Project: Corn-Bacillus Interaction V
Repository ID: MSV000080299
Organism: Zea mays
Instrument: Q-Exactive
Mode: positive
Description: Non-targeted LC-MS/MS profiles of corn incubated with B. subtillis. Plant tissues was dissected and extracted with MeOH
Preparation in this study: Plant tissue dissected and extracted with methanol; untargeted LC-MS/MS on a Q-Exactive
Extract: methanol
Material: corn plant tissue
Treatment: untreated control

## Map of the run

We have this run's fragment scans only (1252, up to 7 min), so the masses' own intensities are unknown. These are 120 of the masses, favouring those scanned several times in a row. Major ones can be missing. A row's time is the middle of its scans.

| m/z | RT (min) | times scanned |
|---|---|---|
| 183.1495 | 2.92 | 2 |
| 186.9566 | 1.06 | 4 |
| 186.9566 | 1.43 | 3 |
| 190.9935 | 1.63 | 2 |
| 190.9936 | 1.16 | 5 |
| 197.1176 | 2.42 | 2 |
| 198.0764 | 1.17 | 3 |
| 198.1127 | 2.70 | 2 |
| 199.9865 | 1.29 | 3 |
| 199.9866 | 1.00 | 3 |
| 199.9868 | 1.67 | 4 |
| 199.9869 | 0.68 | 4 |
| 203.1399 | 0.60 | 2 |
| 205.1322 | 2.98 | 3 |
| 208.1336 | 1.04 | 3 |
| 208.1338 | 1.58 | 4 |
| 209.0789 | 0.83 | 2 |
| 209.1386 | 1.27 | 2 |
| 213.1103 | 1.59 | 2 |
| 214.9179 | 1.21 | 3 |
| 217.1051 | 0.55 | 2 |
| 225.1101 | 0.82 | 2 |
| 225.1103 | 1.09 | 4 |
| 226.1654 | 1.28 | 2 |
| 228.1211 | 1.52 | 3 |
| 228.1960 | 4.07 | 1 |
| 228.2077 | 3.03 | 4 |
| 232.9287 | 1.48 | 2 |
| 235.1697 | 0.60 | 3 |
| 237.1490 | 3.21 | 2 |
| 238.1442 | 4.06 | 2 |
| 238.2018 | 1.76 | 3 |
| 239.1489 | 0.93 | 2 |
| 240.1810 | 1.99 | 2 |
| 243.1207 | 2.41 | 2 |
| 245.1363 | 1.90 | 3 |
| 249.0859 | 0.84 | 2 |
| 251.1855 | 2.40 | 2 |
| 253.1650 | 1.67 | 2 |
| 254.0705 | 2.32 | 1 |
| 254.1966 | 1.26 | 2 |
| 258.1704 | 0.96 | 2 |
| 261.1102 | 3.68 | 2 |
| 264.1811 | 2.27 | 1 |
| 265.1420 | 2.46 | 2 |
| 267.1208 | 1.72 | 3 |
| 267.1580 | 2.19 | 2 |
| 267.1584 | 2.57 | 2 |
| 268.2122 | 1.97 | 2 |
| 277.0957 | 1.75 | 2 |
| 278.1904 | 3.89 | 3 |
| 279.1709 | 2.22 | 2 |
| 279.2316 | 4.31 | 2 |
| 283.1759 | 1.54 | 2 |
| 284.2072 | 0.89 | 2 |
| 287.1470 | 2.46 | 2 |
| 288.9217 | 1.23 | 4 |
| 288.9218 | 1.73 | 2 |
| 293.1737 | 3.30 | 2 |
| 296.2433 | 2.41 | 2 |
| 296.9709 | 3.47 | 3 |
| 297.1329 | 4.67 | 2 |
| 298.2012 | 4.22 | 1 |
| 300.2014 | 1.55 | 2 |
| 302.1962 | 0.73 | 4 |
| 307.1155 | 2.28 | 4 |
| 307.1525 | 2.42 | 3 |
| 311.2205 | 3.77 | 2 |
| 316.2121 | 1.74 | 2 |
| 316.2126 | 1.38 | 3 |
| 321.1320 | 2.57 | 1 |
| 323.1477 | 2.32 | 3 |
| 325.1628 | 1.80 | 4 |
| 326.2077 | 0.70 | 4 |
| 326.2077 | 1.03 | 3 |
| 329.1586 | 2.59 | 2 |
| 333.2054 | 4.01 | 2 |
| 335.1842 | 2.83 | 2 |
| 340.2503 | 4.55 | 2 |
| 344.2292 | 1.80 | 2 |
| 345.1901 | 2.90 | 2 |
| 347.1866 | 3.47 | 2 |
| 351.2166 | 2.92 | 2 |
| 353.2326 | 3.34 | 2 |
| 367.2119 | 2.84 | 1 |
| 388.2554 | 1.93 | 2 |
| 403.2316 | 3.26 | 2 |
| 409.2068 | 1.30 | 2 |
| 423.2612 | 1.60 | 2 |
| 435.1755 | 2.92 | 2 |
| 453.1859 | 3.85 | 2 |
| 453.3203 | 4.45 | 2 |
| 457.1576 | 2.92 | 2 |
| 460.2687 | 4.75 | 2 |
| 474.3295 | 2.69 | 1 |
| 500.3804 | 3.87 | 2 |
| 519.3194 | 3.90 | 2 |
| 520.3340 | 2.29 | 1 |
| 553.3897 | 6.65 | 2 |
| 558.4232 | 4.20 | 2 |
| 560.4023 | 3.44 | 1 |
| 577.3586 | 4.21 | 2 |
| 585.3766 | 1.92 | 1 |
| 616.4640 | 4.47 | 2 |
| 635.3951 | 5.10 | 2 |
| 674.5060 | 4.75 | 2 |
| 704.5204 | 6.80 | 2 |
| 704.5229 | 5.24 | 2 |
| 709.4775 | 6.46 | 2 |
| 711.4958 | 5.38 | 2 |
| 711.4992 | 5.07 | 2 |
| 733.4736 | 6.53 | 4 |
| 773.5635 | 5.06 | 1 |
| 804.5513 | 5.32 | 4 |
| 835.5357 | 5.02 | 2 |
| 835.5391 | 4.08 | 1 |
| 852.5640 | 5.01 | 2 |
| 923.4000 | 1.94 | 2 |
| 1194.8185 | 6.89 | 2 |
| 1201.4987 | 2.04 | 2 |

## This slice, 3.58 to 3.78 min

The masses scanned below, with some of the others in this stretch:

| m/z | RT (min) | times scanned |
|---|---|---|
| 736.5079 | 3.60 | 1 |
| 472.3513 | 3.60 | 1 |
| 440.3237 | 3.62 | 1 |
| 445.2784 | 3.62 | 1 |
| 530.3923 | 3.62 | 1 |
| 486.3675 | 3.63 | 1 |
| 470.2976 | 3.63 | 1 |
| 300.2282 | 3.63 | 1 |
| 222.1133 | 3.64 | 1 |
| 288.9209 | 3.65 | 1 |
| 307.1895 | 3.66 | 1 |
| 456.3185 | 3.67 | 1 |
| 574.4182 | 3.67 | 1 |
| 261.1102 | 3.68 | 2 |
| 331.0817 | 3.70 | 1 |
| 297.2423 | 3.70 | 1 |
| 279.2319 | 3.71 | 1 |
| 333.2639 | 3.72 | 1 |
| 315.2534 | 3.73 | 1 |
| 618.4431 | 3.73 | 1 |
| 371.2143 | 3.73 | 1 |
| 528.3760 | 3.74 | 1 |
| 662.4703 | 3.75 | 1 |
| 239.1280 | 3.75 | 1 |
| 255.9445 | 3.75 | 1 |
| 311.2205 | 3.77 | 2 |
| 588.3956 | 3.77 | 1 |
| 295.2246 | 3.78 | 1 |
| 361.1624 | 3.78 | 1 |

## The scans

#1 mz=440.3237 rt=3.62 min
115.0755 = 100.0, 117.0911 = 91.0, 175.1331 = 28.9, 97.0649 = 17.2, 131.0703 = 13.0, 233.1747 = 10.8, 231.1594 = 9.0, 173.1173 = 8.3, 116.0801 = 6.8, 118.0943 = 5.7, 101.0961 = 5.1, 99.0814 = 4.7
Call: Ion C21H46NO8+, likely [M+NH4]+ of C21H42O8; structure open. Likely class: Organooxygen compounds. This scan alone may not settle the call.
Peak formulas, by exact mass:
- 233.1747 C12H25O4+
- 231.1594 C12H23O4+
- 175.1331 C9H19O3+
- 173.1173 C9H17O3+
- 131.0703 C6H11O3+
- 117.0911 C6H13O2+
- 115.0755 C6H11O2+
- 101.0961 C6H13O+
- 99.0814 C6H11O+
- 97.0649 C6H9O+
Possible structures for C21H42O8 [M+NH4]+ (probability):
- 0.10 CC(O)COC(C)COC(C)COC(C)COC(C)COC(C)COCC1CO1 (in silico)
- 0.90 something else

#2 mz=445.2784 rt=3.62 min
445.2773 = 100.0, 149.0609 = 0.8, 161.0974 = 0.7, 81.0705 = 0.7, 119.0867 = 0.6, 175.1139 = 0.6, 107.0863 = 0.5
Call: Appears at about the same time as scan 1, and together they fit one molecule, C21H42O8, as [M+NH4]+ there and [M+Na]+ here. That would make the ion C21H42NaO8+.

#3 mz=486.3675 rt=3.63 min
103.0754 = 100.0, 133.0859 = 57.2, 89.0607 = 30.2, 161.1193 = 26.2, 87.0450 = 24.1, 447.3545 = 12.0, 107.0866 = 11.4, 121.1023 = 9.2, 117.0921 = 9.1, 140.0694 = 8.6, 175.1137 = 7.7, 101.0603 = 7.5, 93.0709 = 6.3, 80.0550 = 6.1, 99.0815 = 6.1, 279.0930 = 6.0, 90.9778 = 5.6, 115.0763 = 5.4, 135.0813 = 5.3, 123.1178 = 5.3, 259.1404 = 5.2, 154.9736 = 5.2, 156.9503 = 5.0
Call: Tentative composition C23H52NO9+. This scan alone may not settle the call.
Peak formulas, by exact mass:
- 161.1193 C11H15N+•
- 135.0813 C9H11O+
- 133.0859 C6H13O3+
- 123.1178 C9H15+
- 115.0763 C6H11O2+
- 107.0866 C8H11+
- 103.0754 C5H11O2+
- 101.0603 C5H9O2+
- 93.0709 C7H9+
- 89.0607 C4H9O2+
- 87.0450 C4H7O2+

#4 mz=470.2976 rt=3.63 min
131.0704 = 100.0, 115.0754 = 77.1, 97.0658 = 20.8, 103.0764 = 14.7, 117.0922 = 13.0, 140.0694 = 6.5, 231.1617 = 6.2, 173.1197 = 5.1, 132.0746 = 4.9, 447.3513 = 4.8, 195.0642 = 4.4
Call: Tentative composition C21H44NO10+. This spectrum alone may not be enough to confirm it.
Peak formulas, by exact mass:
- 195.0642 C10H11O4+
- 131.0704 C6H11O3+
- 115.0754 C6H11O2+
- 97.0658 C6H9O+
Possible structures for C21H40O10 [M+NH4]+ (probability):
- 0.12 C=COCCOCCOCCOCCOCCOCCOCCOCCC(=O)OCC
- 0.88 something else

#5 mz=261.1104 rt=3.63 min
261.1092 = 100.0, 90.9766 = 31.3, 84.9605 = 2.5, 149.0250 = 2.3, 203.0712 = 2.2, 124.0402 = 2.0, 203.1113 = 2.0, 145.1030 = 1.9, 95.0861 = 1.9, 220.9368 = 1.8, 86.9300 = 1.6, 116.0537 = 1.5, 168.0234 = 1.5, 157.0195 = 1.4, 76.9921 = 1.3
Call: Likely inorganic or metal-containing ion.

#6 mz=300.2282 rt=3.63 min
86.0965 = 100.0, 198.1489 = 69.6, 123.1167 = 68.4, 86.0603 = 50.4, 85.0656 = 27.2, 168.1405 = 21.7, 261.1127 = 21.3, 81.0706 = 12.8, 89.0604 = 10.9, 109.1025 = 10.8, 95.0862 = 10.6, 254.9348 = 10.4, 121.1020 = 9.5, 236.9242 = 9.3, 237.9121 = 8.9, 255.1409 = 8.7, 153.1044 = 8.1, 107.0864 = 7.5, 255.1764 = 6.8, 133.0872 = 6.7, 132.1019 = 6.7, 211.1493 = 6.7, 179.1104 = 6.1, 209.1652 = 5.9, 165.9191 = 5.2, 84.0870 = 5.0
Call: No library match. Formula candidates: C15H30N3O3+ 0.44. Fragments with one fitting formula: 123.1167 C9H15+, 121.1020 C9H13+, 107.0864 C8H11+, 95.0862 C7H11+, 89.0604 C4H9O2+, 86.0965 C5H12N+, 86.0603 C4H8NO+, 85.0656 C5H9O+, 81.0706 C6H9+.

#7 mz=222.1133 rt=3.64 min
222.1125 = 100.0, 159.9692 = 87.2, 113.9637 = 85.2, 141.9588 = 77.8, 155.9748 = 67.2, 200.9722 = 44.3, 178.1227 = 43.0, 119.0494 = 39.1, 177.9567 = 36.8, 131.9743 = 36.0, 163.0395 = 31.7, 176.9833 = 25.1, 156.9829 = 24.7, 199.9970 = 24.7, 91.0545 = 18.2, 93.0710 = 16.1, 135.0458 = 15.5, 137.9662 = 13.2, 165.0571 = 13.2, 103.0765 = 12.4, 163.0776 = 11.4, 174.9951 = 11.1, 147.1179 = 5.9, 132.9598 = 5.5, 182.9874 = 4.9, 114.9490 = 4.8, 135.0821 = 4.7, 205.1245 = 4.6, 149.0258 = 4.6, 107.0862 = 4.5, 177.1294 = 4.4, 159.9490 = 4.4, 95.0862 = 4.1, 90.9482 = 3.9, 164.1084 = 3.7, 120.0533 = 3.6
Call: Tentative composition C12H16NO3+. This scan alone may not settle the call. Much of the strong signal is not assigned to this ion.

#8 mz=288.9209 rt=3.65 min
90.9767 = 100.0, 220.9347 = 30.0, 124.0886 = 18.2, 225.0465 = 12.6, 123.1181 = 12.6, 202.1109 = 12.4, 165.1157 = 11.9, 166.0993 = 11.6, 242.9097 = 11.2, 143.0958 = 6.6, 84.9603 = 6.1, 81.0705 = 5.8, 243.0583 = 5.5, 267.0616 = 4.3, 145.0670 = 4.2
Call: Likely inorganic or metal-containing ion.

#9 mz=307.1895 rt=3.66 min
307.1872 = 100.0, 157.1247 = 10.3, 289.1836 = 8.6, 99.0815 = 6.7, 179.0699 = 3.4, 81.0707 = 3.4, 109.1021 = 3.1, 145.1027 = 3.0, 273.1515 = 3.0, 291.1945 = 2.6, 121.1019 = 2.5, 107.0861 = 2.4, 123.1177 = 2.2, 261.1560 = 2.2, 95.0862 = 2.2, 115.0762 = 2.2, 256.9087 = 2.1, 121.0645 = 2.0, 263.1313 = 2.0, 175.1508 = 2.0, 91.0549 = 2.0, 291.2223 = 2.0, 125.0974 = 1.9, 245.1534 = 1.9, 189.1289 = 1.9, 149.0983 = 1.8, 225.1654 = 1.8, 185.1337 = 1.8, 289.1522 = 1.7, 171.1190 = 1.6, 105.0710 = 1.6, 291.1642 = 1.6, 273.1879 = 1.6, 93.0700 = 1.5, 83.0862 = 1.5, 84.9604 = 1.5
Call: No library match. No confident formula. Fragments with one fitting formula: 123.1177 C9H15+, 121.1019 C9H13+, 115.0762 C6H11O2+, 109.1021 C8H13+, 107.0861 C8H11+, 95.0862 C7H11+, 93.0700 C7H9+, 91.0549 C7H7+, 83.0862 C6H11+, 81.0707 C6H9+.

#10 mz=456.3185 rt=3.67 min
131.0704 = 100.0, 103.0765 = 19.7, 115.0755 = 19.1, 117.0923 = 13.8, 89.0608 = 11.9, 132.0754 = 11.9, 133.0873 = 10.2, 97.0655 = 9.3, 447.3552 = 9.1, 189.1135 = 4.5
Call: Ion C21H46NO9+, likely [M+NH4]+ of C21H42O9; structure open. This scan alone may not settle the call.
Peak formulas, by exact mass:
- 131.0704 C6H11O3+
- 115.0755 C6H11O2+
- 97.0655 C6H9O+

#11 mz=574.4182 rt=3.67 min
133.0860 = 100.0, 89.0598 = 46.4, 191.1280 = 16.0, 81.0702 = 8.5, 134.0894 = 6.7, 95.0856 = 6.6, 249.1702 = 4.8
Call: Ion C27H60NO11+, likely [M+NH4]+ of C27H56O11; structure open. Likely class: Organooxygen compounds.
Peak formulas, by exact mass:
- 249.1702 C12H25O5+
- 191.1280 C9H19O4+
- 133.0860 C6H13O3+
- 95.0856 C7H11+
- 89.0598 C4H9O2+
- 81.0702 C6H9+
Possible structures for C27H56O11 [M+NH4]+ (probability):
- 0.14 CC(CO)OCC(C)OCC(C)OCC(C)OCC(C)OCC(C)OCC(C)OCCOCCOCCO (in silico)
- 0.86 something else

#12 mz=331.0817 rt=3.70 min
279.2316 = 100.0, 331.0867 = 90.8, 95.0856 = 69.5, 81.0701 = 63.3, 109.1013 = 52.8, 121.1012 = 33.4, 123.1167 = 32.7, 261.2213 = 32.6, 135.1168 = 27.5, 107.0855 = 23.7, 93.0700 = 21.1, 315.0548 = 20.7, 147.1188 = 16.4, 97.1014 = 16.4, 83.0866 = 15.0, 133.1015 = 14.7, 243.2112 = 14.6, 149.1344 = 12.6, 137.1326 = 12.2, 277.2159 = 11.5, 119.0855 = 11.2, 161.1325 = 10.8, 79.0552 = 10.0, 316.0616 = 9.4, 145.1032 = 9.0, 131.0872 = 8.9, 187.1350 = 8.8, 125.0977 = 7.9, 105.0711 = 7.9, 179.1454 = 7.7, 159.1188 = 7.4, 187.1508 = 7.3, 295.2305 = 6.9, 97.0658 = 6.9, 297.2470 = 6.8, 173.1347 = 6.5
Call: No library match. No confident formula. Fragments with one fitting formula: 123.1167 C9H15+, 121.1012 C9H13+, 119.0855 C9H11+, 109.1013 C8H13+, 107.0855 C8H11+, 97.1014 C7H13+, 95.0856 C7H11+, 93.0700 C7H9+, 81.0701 C6H9+, 79.0552 C6H7+.

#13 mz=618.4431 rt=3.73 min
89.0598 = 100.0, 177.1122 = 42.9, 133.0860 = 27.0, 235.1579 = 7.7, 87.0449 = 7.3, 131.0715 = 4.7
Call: Ion C29H64NO12+, likely [M+NH4]+ of C29H60O12; structure open.
Peak formulas, by exact mass:
- 177.1122 C8H17O4+
- 133.0860 C6H13O3+
- 89.0598 C4H9O2+
- 87.0449 C4H7O2+
Possible structures for C29H60O12 [M+NH4]+ (probability):
- 0.10 CC(CO)OCC(C)OCC(C)OCC(C)OCC(C)OCC(C)OCC(C)OCCOCCOCCOCCO (in silico)
- 0.90 something else

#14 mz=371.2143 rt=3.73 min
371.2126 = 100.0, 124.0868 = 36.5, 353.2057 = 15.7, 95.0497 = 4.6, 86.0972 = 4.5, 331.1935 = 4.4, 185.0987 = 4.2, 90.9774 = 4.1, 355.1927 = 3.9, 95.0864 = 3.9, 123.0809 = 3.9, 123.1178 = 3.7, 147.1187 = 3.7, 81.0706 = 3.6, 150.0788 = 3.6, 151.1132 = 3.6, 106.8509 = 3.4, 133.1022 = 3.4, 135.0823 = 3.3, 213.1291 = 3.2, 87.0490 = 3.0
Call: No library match. No confident formula. Fragments with one fitting formula: 133.1022 C10H13+, 124.0868 C6H10N3+, 123.1178 C9H15+, 123.0809 C8H11O+, 95.0864 C7H11+, 95.0497 C6H7O+, 86.0972 C5H12N+, 81.0706 C6H9+.

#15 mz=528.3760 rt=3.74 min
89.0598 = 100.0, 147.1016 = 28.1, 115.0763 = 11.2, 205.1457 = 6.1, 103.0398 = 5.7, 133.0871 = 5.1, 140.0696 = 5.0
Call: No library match. No confident formula. Fragments with one fitting formula: 115.0763 C6H11O2+, 103.0398 C4H7O3+, 89.0598 C4H9O2+.

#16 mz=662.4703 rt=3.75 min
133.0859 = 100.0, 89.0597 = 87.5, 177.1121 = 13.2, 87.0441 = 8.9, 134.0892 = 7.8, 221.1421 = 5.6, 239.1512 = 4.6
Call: Ion C31H68NO13+, likely [M+NH4]+ of C31H64O13; structure open.
Peak formulas, by exact mass:
- 177.1121 C8H17O4+
- 133.0859 C6H13O3+
- 89.0597 C4H9O2+
- 87.0441 C4H7O2+
Possible structures for C31H64O13 [M+NH4]+ (probability):
- 0.19 CCCCCCCOCCOCCOCCOCCOCCOCCOCCOCCOCCOCCOCCOCCO
- 0.07 CC(CO)OCC(C)OCC(C)OCC(C)OCC(C)OCC(C)OCC(C)OCCOCCOCCOCCOCCO (in silico)
- 0.74 something else

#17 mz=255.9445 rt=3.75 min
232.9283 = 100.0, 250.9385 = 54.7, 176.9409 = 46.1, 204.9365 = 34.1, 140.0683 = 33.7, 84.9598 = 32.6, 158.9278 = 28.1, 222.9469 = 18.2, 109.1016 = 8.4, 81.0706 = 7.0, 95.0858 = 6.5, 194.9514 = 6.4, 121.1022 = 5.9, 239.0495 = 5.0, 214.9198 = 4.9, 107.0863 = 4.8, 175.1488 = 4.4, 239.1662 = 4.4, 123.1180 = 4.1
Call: Likely inorganic or metal-containing ion.

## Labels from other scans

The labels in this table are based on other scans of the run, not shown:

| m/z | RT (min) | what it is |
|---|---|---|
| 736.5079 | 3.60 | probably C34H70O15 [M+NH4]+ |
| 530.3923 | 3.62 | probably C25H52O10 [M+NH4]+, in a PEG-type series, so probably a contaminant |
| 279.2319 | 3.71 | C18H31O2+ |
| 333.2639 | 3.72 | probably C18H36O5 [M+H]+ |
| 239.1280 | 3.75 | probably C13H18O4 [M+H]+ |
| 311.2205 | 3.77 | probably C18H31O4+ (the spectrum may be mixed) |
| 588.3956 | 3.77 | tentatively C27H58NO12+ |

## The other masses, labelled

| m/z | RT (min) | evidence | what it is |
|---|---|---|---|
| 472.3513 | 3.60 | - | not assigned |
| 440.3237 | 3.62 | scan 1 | probably C21H42O8 [M+NH4]+ |
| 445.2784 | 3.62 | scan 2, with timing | probably [M+Na]+ of the molecule that gives 440.3237 (C21H42O8) |
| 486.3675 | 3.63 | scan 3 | tentatively C23H52NO9+, in a PEG-type series, so probably a contaminant |
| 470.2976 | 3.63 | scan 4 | tentatively C21H44NO10+ |
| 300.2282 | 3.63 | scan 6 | not assigned |
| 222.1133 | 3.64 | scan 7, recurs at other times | tentatively C12H16NO3+ (the spectrum may be mixed) (perhaps background, or a peak's tail) |
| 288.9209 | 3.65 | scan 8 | probably an inorganic or metal-containing ion |
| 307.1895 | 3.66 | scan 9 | not assigned |
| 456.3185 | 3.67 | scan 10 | probably C21H42O9 [M+NH4]+ |
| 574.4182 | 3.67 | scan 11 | probably C27H56O11 [M+NH4]+, in a PEG-type series, so probably a contaminant |
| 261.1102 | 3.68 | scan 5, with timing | probably [M+Na]+ of the molecule that gives 239.1280 (C13H18O4) |
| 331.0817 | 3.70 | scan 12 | not assigned |
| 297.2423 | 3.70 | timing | probably [M+H-2H2O]+ of the molecule that gives 333.2639 (C18H36O5) |
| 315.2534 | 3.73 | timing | probably [M+H-H2O]+ of the molecule that gives 333.2639 (C18H36O5) |
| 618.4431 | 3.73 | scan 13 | probably C29H60O12 [M+NH4]+, in a PEG-type series, so probably a contaminant |
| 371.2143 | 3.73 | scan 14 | not assigned |
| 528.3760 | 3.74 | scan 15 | not assigned |
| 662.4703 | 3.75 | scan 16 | probably C31H64O13 [M+NH4]+, in a PEG-type series, so probably a contaminant |
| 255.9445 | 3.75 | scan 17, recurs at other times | probably an inorganic or metal-containing ion (perhaps background, or a peak's tail) |
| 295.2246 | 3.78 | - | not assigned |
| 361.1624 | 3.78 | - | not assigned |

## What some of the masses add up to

- At 3.62 min, 2 masses probably come from one molecule, C21H42O8: 440.3237 [M+NH4]+ and 445.2784 [M+Na]+.
- At 3.72 min, 3 masses probably come from one molecule, C18H36O5: 333.2639 [M+H]+, 315.2534 [M+H-H2O]+ and 297.2423 [M+H-2H2O]+.
- At 3.75 min, 2 masses probably come from one molecule, C13H18O4: 239.1280 [M+H]+ and 261.1102 [M+Na]+.